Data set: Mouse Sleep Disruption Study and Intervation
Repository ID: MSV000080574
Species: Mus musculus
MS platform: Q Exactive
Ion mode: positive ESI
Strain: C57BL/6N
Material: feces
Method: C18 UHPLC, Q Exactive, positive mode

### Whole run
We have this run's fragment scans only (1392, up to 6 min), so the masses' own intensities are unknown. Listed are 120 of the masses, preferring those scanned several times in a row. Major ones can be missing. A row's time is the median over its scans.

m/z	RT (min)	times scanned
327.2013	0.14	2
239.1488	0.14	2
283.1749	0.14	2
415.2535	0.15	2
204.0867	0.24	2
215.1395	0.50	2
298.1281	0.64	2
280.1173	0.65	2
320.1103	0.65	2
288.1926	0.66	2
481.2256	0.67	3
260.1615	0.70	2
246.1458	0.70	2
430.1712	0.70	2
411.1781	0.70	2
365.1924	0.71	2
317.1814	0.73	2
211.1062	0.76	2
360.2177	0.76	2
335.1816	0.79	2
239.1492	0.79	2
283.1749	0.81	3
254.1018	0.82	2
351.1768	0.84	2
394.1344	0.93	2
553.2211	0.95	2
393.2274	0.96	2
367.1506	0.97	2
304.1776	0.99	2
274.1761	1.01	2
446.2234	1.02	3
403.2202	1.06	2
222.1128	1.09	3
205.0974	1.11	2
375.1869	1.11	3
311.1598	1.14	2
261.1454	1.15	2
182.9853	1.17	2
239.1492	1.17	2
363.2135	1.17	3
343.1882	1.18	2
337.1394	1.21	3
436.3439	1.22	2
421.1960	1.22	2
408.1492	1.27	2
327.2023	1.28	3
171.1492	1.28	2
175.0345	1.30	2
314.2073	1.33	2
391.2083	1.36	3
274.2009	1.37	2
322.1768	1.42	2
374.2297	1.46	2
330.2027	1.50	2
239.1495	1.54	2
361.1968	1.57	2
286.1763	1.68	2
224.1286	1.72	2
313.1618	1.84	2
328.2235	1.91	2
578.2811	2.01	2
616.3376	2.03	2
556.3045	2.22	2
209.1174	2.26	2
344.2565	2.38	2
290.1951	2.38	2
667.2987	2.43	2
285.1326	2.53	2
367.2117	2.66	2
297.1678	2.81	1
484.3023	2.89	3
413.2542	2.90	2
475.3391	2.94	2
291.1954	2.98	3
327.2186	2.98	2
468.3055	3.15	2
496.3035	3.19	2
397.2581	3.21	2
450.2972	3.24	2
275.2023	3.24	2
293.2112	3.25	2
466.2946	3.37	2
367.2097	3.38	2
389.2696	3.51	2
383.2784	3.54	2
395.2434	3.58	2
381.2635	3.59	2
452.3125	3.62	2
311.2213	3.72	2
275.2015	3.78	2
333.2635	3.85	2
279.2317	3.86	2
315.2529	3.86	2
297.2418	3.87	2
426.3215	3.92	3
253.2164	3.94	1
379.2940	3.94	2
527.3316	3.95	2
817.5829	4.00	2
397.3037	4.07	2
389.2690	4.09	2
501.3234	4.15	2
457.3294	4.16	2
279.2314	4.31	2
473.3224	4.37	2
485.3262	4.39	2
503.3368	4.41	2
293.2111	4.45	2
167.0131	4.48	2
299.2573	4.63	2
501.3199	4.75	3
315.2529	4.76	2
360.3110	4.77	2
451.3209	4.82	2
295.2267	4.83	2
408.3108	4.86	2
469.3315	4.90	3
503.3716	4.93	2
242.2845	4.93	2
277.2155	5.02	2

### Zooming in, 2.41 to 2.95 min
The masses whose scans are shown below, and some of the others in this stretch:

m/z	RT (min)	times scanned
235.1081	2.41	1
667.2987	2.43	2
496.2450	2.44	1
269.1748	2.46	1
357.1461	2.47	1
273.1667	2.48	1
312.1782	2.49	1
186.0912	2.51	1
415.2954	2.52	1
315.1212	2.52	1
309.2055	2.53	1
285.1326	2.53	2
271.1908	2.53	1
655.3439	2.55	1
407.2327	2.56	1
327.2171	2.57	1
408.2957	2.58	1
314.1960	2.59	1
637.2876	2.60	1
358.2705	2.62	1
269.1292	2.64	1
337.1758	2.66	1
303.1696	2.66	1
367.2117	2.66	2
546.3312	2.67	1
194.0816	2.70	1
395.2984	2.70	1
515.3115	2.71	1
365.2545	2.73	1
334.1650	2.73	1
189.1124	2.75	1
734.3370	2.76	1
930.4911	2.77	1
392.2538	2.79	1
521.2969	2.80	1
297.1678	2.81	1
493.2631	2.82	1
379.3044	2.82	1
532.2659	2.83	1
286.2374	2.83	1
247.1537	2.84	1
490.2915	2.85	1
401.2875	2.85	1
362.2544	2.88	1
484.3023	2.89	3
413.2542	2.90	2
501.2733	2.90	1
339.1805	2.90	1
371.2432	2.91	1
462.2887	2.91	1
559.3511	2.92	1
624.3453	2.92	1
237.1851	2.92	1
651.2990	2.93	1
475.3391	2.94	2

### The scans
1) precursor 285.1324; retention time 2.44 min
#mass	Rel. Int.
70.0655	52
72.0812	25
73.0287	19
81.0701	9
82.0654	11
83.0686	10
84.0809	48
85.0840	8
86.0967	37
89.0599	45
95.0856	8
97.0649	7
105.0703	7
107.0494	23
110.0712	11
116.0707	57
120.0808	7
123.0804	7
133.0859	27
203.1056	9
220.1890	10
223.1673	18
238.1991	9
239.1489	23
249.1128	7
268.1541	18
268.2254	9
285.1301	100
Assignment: Precursor loses C6H10O5 to 123.0804, C6H12O6 to 105.0703. Low-mass fragments fit 120.0808 C8H10N+, 116.0707 C5H10NO2+, 105.0703 C8H9+, 95.0856 C7H11+, 89.0599 C4H9O2+, 86.0967 C5H12N+, 84.0809 C5H10N+, 82.0654 C5H8N+, 81.0701 C6H9+, 73.0287 C3H5O2+, 72.0812 C4H10N+, 70.0655 C4H8N+. Often a marker: 89.0599 (polyethylene glycol unit), 86.0967 (leucine or isoleucine immonium), 84.0809 (lysine or pipecolate immonium); isomers are possible. No formula scored well. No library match.

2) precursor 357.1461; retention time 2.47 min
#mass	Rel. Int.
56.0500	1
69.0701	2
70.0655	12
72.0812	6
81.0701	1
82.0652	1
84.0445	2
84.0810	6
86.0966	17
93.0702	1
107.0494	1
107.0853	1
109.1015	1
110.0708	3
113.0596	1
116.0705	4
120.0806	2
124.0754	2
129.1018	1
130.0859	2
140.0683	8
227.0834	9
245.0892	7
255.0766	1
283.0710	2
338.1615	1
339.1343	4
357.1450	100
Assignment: Precursor loses H2O to 339.1343. Low-mass fragments fit 120.0806 C8H10N+, 116.0705 C5H10NO2+, 110.0708 C5H8N3+, 109.1015 C8H13+, 107.0853 C8H11+, 93.0702 C7H9+, 86.0966 C5H12N+, 84.0810 C5H10N+, 84.0445 C4H6NO+, 82.0652 C5H8N+, 81.0701 C6H9+, 72.0812 C4H10N+, 70.0655 C4H8N+, 69.0701 C5H9+, 56.0500 C3H6N+. Often a marker: 110.0708 (histidine immonium), 86.0966 (leucine or isoleucine immonium), 84.0810 (lysine or pipecolate immonium); isomers are possible. Tentative formulas, best first: C14H26N2NaO5S+ 0.14. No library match.

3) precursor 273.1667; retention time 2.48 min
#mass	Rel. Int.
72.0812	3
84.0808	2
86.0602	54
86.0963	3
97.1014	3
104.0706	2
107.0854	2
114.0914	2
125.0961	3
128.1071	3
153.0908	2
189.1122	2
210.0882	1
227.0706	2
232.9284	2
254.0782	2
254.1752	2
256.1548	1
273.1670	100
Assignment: Likely inorganic or metal-containing ion. This scan alone may not settle the call. (p = 0.76)

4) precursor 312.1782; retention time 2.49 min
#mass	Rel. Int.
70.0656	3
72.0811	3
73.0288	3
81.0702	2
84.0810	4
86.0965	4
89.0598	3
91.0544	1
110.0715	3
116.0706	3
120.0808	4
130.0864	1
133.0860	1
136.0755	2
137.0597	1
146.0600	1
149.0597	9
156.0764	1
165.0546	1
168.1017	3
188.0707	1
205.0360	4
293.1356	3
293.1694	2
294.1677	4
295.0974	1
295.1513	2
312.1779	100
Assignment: C14H27NNaO5+; most likely C14H27NO5 as [M+Na]+. No structure assigned. Another ion of the same compound would help confirm this. (p = 0.90).
Annotated peaks: 70.0656: C4H8N+; 72.0811: C4H10N+; 73.0288: C3H5O2+; 81.0702: C6H9+; 84.0810: C5H10N+; 86.0965: C5H12N+; 89.0598: C4H9O2+; 91.0544: C7H7+; 116.0706: C5H10NO2+; 120.0808: C8H10N+; 130.0864: C6H12NO2+; 133.0860: C6H13O3+; 136.0755: C8H10NO+; 137.0597: C8H9O2+; 146.0600: C9H8NO+; 149.0597: C9H9O2+; 165.0546: C9H9O3+; 168.1017: C9H14NO2+; 294.1677: C14H25NNaO4+ loss of H2O; 295.1513: C14H24NaO5+ loss of NH3; 312.1779: C14H27NNaO5+ precursor

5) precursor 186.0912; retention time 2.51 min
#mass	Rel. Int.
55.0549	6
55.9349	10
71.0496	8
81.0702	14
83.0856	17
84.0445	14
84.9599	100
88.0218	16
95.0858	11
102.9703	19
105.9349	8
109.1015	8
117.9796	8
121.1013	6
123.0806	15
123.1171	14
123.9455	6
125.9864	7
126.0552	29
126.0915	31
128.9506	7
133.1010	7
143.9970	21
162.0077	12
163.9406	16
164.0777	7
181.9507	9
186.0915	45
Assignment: Ion formula probably C12H12NO+. May be an in-source fragment. Some main peaks are unassigned, so the spectrum may be mixed.

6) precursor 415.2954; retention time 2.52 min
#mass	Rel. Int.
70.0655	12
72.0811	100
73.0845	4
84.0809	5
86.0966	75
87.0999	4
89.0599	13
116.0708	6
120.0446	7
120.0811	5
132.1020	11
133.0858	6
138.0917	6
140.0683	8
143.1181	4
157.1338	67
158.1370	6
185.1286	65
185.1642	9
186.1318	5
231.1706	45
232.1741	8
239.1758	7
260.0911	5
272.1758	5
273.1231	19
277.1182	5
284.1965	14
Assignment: Tentative formulas, best first: C25H39N2O3+ 0.54. Top candidate: [M+H]+ of C25H38N2O3. Under C25H39N2O3+: assigned ions: 273.1231 C15H17N2O3+, 239.1758 C13H23N2O2+, 231.1706 C11H23N2O3+, 185.1642 C10H21N2O+, 185.1286 C9H17N2O2+, 157.1338 C8H17N2O+, 138.0917 C8H12NO+, 132.1020 C6H14NO2+, 120.0811 C8H10N+, 120.0446 C7H6NO+, 116.0708 C5H10NO2+, 86.0966 C5H12N+, 84.0809 C5H10N+, 72.0811 C4H10N+, 70.0655 C4H8N+. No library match.

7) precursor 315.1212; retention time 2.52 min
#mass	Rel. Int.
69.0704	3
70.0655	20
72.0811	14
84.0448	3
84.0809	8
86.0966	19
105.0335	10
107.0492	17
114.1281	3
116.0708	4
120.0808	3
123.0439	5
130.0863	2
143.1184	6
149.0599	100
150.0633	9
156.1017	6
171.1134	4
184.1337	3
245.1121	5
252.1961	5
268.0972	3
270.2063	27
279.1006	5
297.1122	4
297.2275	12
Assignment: Low-mass fragments fit 143.1184 C7H15N2O+, 86.0966 C5H12N+, 84.0809 C5H10N+, 72.0811 C4H10N+, 70.0655 C4H8N+. Often a marker: 86.0966 (leucine or isoleucine immonium), 70.0655 (proline immonium); isomers are possible. No formula scored well. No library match.

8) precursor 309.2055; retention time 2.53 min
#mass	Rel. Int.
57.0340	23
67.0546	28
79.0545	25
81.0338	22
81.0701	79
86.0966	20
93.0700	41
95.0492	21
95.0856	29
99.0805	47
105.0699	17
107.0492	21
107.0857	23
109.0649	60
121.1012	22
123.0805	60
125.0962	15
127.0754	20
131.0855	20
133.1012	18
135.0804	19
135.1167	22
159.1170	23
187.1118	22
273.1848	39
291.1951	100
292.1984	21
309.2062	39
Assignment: Precursor loses H2O to 291.1951, 2 H2O to 273.1848. Low-mass fragments fit 159.1170 C12H15+, 135.1167 C10H15+, 133.1012 C10H13+, 131.0855 C10H11+, 121.1012 C9H13+, 107.0857 C8H11+, 105.0699 C8H9+, 95.0856 C7H11+, 93.0700 C7H9+, 86.0966 C5H12N+, 81.0701 C6H9+, 79.0545 C6H7+, 67.0546 C5H7+, 57.0340 C3H5O+. Often a marker: 86.0966 (leucine or isoleucine immonium); isomers are possible. No formula scored well. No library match.

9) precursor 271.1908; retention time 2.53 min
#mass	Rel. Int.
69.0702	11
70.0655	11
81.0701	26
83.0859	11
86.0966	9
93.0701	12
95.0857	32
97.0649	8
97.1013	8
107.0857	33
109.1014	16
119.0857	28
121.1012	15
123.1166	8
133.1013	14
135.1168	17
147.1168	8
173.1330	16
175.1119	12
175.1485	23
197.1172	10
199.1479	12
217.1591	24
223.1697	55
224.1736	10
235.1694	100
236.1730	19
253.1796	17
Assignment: Precursor loses H2O to 253.1796, 2 H2O to 235.1694, 3 H2O to 217.1591. Low-mass fragments fit 135.1168 C10H15+, 123.1166 C9H15+, 121.1012 C9H13+, 109.1014 C8H13+, 107.0857 C8H11+, 97.1013 C7H13+, 95.0857 C7H11+, 93.0701 C7H9+, 86.0966 C5H12N+, 83.0859 C6H11+, 81.0701 C6H9+, 70.0655 C4H8N+, 69.0702 C5H9+. No formula scored well. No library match.

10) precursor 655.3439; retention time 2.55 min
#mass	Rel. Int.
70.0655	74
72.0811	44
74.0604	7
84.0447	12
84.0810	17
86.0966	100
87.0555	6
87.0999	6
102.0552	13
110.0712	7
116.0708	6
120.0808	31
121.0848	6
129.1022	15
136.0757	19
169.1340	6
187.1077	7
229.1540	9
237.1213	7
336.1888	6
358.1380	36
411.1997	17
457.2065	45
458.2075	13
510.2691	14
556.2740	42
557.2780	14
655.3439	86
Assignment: Ion formula probably C31H48N6NaO8+. (p = 0.68).
Annotated peaks: 70.0655: C4H8N+; 72.0811: C4H10N+; 74.0604: C3H8NO+; 84.0447: C4H6NO+; 84.0810: C5H10N+; 86.0966: C5H12N+; 87.0555: C3H7N2O+; 102.0552: C4H8NO2+; 110.0712: C5H8N3+; 116.0708: C5H10NO2+; 120.0808: C8H10N+; 129.1022: C6H13N2O+; 136.0757: C8H10NO+; 169.1340: C9H17N2O+; 187.1077: C8H15N2O3+; 237.1213: C10H18N2NaO3+; 655.3439: C31H48N6NaO8+ precursor

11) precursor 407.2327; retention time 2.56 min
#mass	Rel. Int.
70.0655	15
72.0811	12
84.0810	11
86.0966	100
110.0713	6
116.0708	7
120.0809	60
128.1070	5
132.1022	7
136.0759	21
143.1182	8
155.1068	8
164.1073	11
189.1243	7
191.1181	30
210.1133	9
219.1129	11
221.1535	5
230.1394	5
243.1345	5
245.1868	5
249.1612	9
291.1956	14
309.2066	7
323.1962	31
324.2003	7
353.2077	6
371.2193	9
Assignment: C20H31N4O5+; most likely C20H30N4O5 as [M+H]+. No structure assigned. (p = 0.77).
Annotated peaks: 70.0655: C4H8N+; 72.0811: C4H10N+; 84.0810: C5H10N+; 86.0966: C5H12N+; 110.0713: C5H8N3+; 116.0708: C5H10NO2+; 120.0809: C8H10N+; 128.1070: C7H14NO+; 132.1022: C6H14NO2+; 136.0759: C8H10NO+; 143.1182: C7H15N2O+; 155.1068: C9H15O2+; 164.1073: C10H14NO+; 189.1243: C8H17N2O3+; 191.1181: C11H15N2O+; 210.1133: C11H16NO3+; 219.1129: C12H15N2O2+; 221.1535: C14H21O2+; 230.1394: C11H20NO4+; 243.1345: C11H19N2O4+; 245.1868: C12H25N2O3+; 249.1612: C14H21N2O2+; 291.1956: C18H27O3+; 323.1962: C17H27N2O4+ loss of C3H4N2O; 353.2077: C18H29N2O5+ loss of C2H2N2

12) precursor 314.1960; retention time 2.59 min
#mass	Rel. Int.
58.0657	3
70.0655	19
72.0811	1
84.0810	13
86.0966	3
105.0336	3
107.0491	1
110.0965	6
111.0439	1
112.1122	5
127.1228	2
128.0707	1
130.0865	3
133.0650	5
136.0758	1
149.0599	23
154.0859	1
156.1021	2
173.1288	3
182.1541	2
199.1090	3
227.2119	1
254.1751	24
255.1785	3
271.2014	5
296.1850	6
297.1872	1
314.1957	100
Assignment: Ion C16H28NO5+; neutral C16H27NO5, RDBE 4; structure open.
Annotated peaks: 58.0657: C3H8N+; 70.0655: C4H8N+; 72.0811: C4H10N+; 84.0810: C5H10N+; 86.0966: C5H12N+; 105.0336: C7H5O+; 107.0491: C7H7O+; 110.0965: C7H12N+; 111.0439: C6H7O2+; 112.1122: C7H14N+; 128.0707: C6H10NO2+; 130.0865: C6H12NO2+; 133.0650: C9H9O+; 136.0758: C8H10NO+; 149.0599: C9H9O2+; 154.0859: C8H12NO2+; 156.1021: C8H14NO2+; 182.1541: C11H20NO+; 254.1751: C14H24NO3+ loss of C2H4O2; 296.1850: C16H26NO4+ loss of H2O; 314.1957: C16H28NO5+ precursor

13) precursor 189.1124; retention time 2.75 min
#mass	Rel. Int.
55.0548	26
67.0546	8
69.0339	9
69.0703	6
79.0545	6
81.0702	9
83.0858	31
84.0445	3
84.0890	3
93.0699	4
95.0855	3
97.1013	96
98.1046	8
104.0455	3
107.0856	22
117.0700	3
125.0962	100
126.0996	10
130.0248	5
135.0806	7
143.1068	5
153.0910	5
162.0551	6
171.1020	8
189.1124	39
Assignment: C9H17O4+; most likely C9H16O4 as [M+H]+. No structure assigned. (p = 0.98). Likely class: Fatty Acyls.
Possible structures for C9H16O4 [M+H]+ (probability): 26% Azelaic acid, O=C(O)CCCCCCCC(=O)O; 3% 3-ethylheptanedioic acid, CCC(CCCC(=O)O)CC(=O)O; 3% 3,4-dimethylheptanedioic acid, CC(CCC(=O)O)C(C)CC(=O)O; 68% not listed
Annotated peaks: 55.0548: C4H7+; 67.0546: C5H7+; 69.0339: C4H5O+; 69.0703: C5H9+; 79.0545: C6H7+; 81.0702: C6H9+; 83.0858: C6H11+; 93.0699: C7H9+; 97.1013: C7H13+ loss of C2H4O4; 107.0856: C8H11+; 125.0962: C8H13O+ loss of CH2O2 + H2O; 135.0806: C9H11O+ loss of 3 H2O; 143.1068: C8H15O2+ loss of CH2O2; 153.0910: C9H13O2+ loss of 2 H2O; 171.1020: C9H15O3+ loss of H2O; 189.1124: C9H17O4+ precursor

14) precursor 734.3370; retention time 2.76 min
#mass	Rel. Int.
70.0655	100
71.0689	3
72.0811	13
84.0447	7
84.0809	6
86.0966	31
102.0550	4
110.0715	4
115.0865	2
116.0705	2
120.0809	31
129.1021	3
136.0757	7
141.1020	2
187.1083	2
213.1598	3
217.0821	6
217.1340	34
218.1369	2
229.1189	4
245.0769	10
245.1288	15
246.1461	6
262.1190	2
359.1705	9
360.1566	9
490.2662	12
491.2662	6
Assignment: C33H48N7O12+; most likely C33H47N7O12 as [M+H]+. No structure assigned. (p = 0.98). Likely class: Polypeptides.
Annotated peaks: 70.0655: C4H8N+; 72.0811: C4H10N+; 84.0447: C4H6NO+; 84.0809: C5H10N+; 86.0966: C5H12N+; 110.0715: C5H8N3+; 120.0809: C8H10N+; 136.0757: C8H10NO+; 217.1340: C13H17N2O+; 245.1288: C14H17N2O2+

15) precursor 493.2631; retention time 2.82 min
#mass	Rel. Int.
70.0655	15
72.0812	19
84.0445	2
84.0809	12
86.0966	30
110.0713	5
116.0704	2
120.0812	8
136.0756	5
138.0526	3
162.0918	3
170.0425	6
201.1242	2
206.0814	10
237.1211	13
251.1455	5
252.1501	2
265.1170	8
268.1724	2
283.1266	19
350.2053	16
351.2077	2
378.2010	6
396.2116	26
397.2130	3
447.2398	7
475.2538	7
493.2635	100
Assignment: C22H38N4NaO7+; most likely C22H38N4O7 as [M+Na]+. No structure assigned. (p = 0.96).
Annotated peaks: 70.0655: C4H8N+; 72.0812: C4H10N+; 84.0445: C4H6NO+; 84.0809: C5H10N+; 86.0966: C5H12N+; 110.0713: C5H8N3+; 116.0704: C5H10NO2+; 120.0812: C8H10N+; 136.0756: C8H10NO+; 138.0526: C5H9NNaO2+; 162.0918: C10H12NO+; 170.0425: C5H9NNaO4+; 206.0814: C11H12NO3+; 252.1501: C16H18N3+; 350.2053: C16H29N3NaO4+; 475.2538: C22H36N4NaO6+ loss of H2O; 493.2635: C22H38N4NaO7+ precursor

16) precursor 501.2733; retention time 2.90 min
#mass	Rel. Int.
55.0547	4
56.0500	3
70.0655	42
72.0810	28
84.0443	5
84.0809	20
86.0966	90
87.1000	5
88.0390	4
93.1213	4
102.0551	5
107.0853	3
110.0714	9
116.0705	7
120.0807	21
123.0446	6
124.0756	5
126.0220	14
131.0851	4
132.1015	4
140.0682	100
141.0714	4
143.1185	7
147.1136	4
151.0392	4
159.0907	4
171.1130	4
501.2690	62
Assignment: Ion formula probably C26H37N4O6+. The call may need more than this one scan. (p = 0.58).
Possible structures for C26H36N4O6 [M+H]+ (probability): 8% CCC(C)C(NC(=O)C1CCCN1C(=O)C(Cc1ccccc1)NC(=O)C1CCCN1C=O)C(=O)O (in silico); 4% CC(C)CC(NC(=O)C1CCCN1C(=O)C(Cc1ccccc1)NC(=O)C1CCCN1C=O)C(=O)O (in silico); 88% not listed
Annotated peaks: 55.0547: C4H7+; 70.0655: C4H8N+; 72.0810: C4H10N+; 84.0443: C4H6NO+; 84.0809: C5H10N+; 86.0966: C5H12N+; 102.0551: C4H8NO2+; 110.0714: C5H8N3+; 116.0705: C5H10NO2+; 120.0807: C8H10N+; 123.0446: C7H7O2+; 124.0756: C7H10NO+; 143.1185: C7H15N2O+; 147.1136: C6H15N2O2+; 501.2690: C26H37N4O6+ precursor

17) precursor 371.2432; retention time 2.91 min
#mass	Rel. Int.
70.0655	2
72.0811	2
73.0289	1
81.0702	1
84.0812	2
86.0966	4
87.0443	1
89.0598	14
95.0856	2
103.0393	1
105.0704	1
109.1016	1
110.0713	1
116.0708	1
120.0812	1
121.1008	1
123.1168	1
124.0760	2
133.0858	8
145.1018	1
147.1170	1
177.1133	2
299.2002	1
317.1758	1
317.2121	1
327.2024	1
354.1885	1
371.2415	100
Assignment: Low-mass fragments fit 123.1168 C9H15+, 121.1008 C9H13+, 109.1016 C8H13+, 103.0393 C4H7O3+, 95.0856 C7H11+, 89.0598 C4H9O2+, 87.0443 C4H7O2+, 86.0966 C5H12N+, 84.0812 C5H10N+, 73.0289 C3H5O2+, 72.0811 C4H10N+, 70.0655 C4H8N+. Often a marker: 89.0598 (polyethylene glycol unit), 86.0966 (leucine or isoleucine immonium), 70.0655 (proline immonium); isomers are possible. No formula scored well. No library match.

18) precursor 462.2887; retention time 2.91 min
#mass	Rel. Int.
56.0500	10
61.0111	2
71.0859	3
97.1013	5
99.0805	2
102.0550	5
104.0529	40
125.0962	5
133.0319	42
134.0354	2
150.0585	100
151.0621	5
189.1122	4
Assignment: Ion formula probably C23H44NO6S+. (p = 0.72).
Annotated peaks: 56.0500: C3H6N+; 97.1013: C7H13+; 102.0550: C4H8NO2+; 104.0529: C4H10NS+; 125.0962: C8H13O+; 133.0319: C5H9O2S+; 150.0585: C5H12NO2S+; 189.1122: C9H17O4+

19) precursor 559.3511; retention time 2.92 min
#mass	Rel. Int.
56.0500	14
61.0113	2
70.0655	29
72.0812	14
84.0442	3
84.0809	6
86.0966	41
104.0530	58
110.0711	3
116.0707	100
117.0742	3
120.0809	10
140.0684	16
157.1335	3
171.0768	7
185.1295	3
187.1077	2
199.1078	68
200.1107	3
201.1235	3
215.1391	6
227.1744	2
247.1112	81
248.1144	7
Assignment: Low-mass fragments fit 120.0809 C8H10N+, 116.0707 C5H10NO2+, 86.0966 C5H12N+, 84.0809 C5H10N+, 72.0812 C4H10N+, 70.0655 C4H8N+, 56.0500 C3H6N+. Often a marker: 86.0966 (leucine or isoleucine immonium), 70.0655 (proline immonium); isomers are possible. No formula scored well. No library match.

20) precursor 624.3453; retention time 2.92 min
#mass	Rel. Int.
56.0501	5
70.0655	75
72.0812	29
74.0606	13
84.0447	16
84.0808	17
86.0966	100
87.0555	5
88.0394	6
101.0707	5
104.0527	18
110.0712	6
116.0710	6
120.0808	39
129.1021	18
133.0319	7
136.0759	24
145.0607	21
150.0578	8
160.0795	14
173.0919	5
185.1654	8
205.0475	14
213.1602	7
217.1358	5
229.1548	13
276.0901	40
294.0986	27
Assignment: Low-mass fragments fit 173.0919 C7H13N2O3+, 145.0607 C5H9N2O3+, 120.0808 C8H10N+, 116.0710 C5H10NO2+, 101.0707 C4H9N2O+, 88.0394 C3H6NO2+, 87.0555 C3H7N2O+, 86.0966 C5H12N+, 84.0808 C5H10N+, 84.0447 C4H6NO+, 74.0606 C3H8NO+, 72.0812 C4H10N+, 70.0655 C4H8N+, 56.0501 C3H6N+. Often a marker: 120.0808 (phenylalanine immonium), 86.0966 (leucine or isoleucine immonium), 84.0808 (lysine or pipecolate immonium); isomers are possible. No formula scored well. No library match.

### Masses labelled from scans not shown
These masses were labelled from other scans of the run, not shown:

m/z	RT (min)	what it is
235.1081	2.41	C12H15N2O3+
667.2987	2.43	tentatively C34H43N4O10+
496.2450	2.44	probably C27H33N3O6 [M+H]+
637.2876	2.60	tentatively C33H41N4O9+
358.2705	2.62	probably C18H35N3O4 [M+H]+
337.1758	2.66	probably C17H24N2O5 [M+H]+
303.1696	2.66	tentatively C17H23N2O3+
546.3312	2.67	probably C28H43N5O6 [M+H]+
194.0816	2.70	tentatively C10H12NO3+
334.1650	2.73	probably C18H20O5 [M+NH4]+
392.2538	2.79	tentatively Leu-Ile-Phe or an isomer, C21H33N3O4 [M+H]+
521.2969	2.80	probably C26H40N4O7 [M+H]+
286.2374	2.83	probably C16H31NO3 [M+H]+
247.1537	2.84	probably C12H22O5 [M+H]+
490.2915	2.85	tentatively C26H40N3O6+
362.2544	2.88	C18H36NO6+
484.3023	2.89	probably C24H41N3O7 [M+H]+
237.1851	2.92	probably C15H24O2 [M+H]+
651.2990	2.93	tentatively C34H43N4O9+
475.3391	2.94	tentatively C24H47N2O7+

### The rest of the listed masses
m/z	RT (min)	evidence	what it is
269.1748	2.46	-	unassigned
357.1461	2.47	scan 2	unassigned
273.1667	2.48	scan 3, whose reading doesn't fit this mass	unassigned
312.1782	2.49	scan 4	probably C14H27NO5 [M+Na]+
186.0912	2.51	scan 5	tentatively C12H12NO+ (the spectrum may be mixed)
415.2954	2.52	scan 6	unassigned
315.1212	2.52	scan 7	unassigned
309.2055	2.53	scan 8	unassigned
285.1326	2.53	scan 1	unassigned
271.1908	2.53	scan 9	unassigned
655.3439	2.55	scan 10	tentatively C31H48N6NaO8+
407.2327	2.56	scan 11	probably C20H30N4O5 [M+H]+
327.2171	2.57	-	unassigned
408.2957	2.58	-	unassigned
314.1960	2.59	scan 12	C16H28NO5+
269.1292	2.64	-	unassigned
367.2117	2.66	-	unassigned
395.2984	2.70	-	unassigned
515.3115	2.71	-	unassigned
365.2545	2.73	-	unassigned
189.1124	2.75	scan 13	probably C9H16O4 [M+H]+
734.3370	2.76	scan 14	probably C33H47N7O12 [M+H]+
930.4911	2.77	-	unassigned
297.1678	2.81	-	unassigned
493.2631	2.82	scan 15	probably C22H38N4O7 [M+Na]+
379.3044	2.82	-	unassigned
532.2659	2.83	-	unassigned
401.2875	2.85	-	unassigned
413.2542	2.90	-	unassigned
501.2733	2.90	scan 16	tentatively C26H37N4O6+
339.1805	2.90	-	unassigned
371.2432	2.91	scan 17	unassigned
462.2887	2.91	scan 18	tentatively C23H44NO6S+
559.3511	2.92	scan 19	unassigned
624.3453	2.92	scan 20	unassigned